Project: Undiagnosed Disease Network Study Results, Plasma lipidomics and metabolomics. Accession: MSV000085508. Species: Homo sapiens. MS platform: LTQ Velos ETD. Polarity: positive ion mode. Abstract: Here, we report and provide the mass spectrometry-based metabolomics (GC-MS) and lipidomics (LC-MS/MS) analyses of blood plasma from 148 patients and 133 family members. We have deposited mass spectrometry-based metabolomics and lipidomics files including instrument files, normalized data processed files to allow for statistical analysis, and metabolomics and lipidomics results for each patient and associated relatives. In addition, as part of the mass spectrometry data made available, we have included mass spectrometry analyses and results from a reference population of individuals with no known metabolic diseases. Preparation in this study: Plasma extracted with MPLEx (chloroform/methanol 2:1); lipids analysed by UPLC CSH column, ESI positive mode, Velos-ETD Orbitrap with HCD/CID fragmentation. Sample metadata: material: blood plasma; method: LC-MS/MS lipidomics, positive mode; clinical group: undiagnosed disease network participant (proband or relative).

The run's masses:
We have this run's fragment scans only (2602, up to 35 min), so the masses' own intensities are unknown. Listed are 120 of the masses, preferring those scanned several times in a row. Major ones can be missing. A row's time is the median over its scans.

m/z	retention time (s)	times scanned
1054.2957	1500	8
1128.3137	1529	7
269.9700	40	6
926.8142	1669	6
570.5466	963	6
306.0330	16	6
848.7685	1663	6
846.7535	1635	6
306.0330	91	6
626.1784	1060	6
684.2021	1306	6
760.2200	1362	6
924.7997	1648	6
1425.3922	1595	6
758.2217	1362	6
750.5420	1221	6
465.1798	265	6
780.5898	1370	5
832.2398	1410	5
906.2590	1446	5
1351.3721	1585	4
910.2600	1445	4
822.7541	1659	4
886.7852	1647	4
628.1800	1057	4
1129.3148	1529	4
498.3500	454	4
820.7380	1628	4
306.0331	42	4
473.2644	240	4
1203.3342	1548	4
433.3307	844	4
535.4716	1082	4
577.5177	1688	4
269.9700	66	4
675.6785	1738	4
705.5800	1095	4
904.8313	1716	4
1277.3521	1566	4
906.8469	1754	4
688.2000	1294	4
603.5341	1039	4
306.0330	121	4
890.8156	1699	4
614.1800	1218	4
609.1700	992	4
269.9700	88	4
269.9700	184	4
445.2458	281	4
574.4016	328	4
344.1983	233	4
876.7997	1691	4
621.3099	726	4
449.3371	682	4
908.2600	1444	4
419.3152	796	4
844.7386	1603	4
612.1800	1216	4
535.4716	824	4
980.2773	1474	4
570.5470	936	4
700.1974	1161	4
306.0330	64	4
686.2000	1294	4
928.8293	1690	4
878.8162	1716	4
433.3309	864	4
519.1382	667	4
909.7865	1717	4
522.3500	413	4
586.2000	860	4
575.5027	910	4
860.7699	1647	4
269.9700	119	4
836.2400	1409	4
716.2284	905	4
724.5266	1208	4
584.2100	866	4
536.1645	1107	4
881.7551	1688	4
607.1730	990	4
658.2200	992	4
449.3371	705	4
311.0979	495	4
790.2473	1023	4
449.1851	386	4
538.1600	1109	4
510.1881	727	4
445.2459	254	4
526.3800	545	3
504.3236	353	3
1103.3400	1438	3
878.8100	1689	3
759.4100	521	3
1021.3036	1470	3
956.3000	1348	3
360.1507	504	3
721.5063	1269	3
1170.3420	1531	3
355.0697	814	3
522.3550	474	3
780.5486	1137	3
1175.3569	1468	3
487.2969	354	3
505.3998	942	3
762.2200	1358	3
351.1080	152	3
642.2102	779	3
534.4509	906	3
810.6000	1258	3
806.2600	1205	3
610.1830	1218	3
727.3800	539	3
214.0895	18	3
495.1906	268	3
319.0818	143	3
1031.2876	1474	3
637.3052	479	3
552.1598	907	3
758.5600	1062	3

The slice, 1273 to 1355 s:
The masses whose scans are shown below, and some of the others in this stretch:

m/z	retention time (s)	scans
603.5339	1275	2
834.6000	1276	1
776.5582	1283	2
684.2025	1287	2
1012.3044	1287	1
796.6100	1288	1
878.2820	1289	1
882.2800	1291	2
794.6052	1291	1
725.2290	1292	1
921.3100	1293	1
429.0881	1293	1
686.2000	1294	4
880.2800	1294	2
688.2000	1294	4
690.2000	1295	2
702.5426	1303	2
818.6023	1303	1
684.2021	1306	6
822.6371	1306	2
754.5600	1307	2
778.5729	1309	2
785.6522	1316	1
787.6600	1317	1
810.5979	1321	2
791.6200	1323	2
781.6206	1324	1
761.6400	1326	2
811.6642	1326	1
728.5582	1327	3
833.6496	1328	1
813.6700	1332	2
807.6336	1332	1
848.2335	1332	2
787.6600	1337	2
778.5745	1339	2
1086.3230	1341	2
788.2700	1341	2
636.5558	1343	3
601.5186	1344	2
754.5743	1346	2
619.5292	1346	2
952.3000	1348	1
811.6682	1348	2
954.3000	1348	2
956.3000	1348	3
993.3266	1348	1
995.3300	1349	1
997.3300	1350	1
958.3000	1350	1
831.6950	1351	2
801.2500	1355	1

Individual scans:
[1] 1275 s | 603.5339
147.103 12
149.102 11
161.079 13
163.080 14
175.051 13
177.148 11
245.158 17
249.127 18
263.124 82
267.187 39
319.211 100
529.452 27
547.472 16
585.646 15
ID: Tentative composition C39H71O4+. This scan alone may not settle the call. Some main peaks are unassigned, so the spectrum may be mixed.

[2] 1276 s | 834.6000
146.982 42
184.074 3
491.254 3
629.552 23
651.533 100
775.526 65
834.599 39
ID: Tentative composition C46H86NNaO8P+. Confidence 0.59. Class: Glycerophospholipids.
Peak formulas, by exact mass:
- 146.982 = C2H5NaO4P+
- 629.552 = C41H73O4+
- 775.526 = C43H77NaO8P+ loss of C3H9N
- 834.599 = C46H86NNaO8P+ precursor

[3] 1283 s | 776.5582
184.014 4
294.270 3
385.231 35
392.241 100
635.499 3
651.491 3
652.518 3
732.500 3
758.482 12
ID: The ion is C45H79NO7P+. This scan alone may not settle the call.

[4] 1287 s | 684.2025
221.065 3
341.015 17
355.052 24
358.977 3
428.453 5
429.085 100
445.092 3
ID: Likely siloxane background ion. This scan alone may not settle the call. Confidence 0.93.

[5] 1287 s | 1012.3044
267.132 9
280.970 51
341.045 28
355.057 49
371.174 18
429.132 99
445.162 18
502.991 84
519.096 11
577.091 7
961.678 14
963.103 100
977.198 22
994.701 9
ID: Likely siloxane background ion. This scan alone may not settle the call. Confidence 0.93.

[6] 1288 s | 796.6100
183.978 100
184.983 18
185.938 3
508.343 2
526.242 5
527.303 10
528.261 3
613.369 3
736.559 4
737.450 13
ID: Tentative composition C46H85NO7P+. The selected precursor is its M+2 isotope peak.

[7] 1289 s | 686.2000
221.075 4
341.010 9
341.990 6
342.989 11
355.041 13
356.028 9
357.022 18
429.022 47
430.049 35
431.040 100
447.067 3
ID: Likely siloxane background ion. This scan alone may not settle the call. Confidence 0.93.

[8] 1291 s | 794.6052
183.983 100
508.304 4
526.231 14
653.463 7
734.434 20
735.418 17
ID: Tentative composition C46H85NO7P+. Some main peaks are unassigned, so the spectrum may be mixed.

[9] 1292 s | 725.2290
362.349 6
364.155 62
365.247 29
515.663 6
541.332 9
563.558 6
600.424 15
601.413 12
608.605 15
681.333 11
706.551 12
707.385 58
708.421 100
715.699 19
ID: Tentative composition C33H41O18+. This scan alone may not settle the call. Some main peaks are unassigned, so the spectrum may be mixed.

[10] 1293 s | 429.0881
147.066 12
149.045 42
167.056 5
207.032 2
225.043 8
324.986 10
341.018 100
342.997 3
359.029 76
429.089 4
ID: Likely siloxane background ion. Confidence 0.95.

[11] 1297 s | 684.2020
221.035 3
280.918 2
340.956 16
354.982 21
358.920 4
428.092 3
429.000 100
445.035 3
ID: Likely siloxane background ion. This scan alone may not settle the call. Confidence 0.93.

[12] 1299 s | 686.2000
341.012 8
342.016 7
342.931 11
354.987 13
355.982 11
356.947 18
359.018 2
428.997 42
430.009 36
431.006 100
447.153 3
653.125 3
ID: Likely siloxane background ion. This scan alone may not settle the call. Confidence 0.93.

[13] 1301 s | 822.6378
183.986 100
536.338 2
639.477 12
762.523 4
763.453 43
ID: Tentative composition C48H89NO7P+. This scan alone may not settle the call.

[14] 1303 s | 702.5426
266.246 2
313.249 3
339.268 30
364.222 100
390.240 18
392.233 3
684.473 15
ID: Tentative composition C39H77NO7P+. This scan alone may not settle the call.

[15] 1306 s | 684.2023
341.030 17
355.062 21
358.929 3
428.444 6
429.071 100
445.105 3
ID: Likely siloxane background ion. This scan alone may not settle the call. Confidence 0.93.

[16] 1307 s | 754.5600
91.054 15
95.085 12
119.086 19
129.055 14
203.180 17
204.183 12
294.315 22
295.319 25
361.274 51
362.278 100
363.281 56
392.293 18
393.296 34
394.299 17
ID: Low-mass fragments fit 129.055 C6H9O3+, 119.086 C9H11+, 95.085 C7H11+, 91.054 C7H7+. Formula: undetermined. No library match.

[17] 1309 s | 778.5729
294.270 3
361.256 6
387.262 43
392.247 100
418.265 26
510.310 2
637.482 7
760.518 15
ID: The ion is C45H81NO7P+. Confidence 0.96. Class: Glycerophospholipids. This scan alone may not settle the call.
Peak formulas, by exact mass:
- 392.247 = C23H37O3P+•

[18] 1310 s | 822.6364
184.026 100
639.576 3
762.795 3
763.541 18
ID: Tentative composition C48H89NO7P+. This scan alone may not settle the call.

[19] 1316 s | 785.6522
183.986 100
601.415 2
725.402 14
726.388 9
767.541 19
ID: Tentative composition C45H90N2O6P+. This scan alone may not settle the call.

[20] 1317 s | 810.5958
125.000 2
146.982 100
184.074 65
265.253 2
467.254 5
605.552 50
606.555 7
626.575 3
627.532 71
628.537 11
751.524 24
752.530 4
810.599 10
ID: The ion is C44H86NNaO8P+. This scan alone may not settle the call. Confidence 0.93.
Peak formulas, by exact mass:
- 146.982 = C2H5NaO4P+
- 467.254 = C23H41NaO6P+
- 605.552 = C39H73O4+
- 627.532 = C39H72NaO4+ loss of C5H14NO4P
- 751.524 = C41H77NaO8P+ loss of C3H9N
- 810.599 = C44H86NNaO8P+ precursor

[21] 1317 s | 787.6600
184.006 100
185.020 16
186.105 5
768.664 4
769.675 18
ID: Tentative composition C45H90N2O6P+. The selected precursor is its M+2 isotope peak.

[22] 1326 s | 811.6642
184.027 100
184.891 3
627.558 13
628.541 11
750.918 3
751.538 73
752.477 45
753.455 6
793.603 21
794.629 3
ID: Tentative composition C47H92N2O6P+. This scan alone may not settle the call. Some main peaks are unassigned, so the spectrum may be mixed.

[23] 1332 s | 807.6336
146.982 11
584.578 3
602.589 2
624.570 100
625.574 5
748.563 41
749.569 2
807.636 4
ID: A weak lead: SM 40:2;O2, C45H89N2O6P, [M+Na]+. Confidence 0.51.
Peak formulas, by exact mass:
- 146.982 = C2H5NaO4P+
- 748.563 = C42H80NNaO6P+ loss of C3H9N
- 807.636 = C45H89N2NaO6P+ precursor

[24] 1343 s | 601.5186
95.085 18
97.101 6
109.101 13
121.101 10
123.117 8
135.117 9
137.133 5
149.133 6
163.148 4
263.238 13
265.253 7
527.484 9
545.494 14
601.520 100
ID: Tentative composition C39H69O4+. Confidence 0.85.
Peak formulas, by exact mass:
- 95.085 = C7H11+
- 97.101 = C7H13+
- 109.101 = C8H13+
- 121.101 = C9H13+
- 123.117 = C9H15+
- 135.117 = C10H15+
- 137.133 = C10H17+
- 149.133 = C11H17+
- 163.148 = C12H19+
- 263.238 = C18H31O+
- 265.253 = C18H33O+
- 527.484 = C36H63O2+ loss of C3H6O2
- 545.494 = C36H65O3+ loss of C3H4O
- 601.520 = C39H69O4+ precursor

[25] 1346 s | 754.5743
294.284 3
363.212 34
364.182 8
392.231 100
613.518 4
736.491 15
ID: The ion is C43H81NO7P+. Confidence 0.95. Class: Glycerophospholipids. This scan alone may not settle the call.
Peak formulas, by exact mass:
- 613.518 = C40H69O4+

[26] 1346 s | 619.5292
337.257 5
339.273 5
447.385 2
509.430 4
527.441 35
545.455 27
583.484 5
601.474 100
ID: Tentative composition C39H71O5+. This ion alone may not settle the call. Some main peaks are unassigned, so the spectrum may be mixed.

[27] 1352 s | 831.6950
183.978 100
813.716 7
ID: Tentative composition C47H96N2O7P+. This scan alone may not settle the call.

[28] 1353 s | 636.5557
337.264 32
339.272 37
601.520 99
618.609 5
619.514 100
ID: The ion is C39H74NO5+. This scan alone may not settle the call.

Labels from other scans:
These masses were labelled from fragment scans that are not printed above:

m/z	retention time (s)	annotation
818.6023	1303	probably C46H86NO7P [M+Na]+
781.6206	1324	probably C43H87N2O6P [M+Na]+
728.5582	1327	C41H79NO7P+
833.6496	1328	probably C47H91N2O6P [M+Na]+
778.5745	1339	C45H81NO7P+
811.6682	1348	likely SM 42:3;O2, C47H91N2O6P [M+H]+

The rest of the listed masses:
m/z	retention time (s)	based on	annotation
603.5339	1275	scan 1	tentatively C39H71O4+ (the spectrum may be mixed)
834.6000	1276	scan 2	tentatively C46H86NNaO8P+
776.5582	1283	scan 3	probably C45H79NO7P+
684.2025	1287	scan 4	probably a siloxane background ion
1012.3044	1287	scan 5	probably a siloxane background ion
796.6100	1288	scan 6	perhaps an isotope peak of C46H85NO7P+
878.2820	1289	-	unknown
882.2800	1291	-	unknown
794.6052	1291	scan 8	tentatively C46H85NO7P+ (the spectrum may be mixed)
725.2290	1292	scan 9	tentatively C33H41O18+ (the spectrum may be mixed)
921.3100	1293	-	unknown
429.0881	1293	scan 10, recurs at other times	probably a siloxane background ion (perhaps background, or a peak's tail)
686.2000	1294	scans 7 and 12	probably a siloxane background ion
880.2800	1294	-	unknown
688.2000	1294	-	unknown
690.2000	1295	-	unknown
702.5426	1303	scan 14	tentatively C39H77NO7P+
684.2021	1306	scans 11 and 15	probably a siloxane background ion
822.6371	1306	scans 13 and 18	tentatively C48H89NO7P+
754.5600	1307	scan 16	unknown
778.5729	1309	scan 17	probably C45H81NO7P+
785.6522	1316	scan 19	tentatively C45H90N2O6P+
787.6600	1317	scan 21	perhaps an isotope peak of C45H90N2O6P+
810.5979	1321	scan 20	probably C44H86NNaO8P+
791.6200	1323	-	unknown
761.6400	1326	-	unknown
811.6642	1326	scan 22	tentatively C47H92N2O6P+ (the spectrum may be mixed)
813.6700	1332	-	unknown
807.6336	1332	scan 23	tentatively SM 40:2;O2, C45H89N2O6P [M+Na]+
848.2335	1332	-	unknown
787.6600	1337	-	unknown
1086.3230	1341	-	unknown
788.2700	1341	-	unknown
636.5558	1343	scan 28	probably C39H74NO5+
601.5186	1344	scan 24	tentatively C39H69O4+
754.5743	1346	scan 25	probably C43H81NO7P+
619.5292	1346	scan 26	tentatively C39H71O5+ (the spectrum may be mixed)
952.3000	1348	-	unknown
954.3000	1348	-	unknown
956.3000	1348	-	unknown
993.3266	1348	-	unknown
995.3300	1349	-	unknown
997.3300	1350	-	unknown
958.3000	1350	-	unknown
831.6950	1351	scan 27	tentatively C47H96N2O7P+
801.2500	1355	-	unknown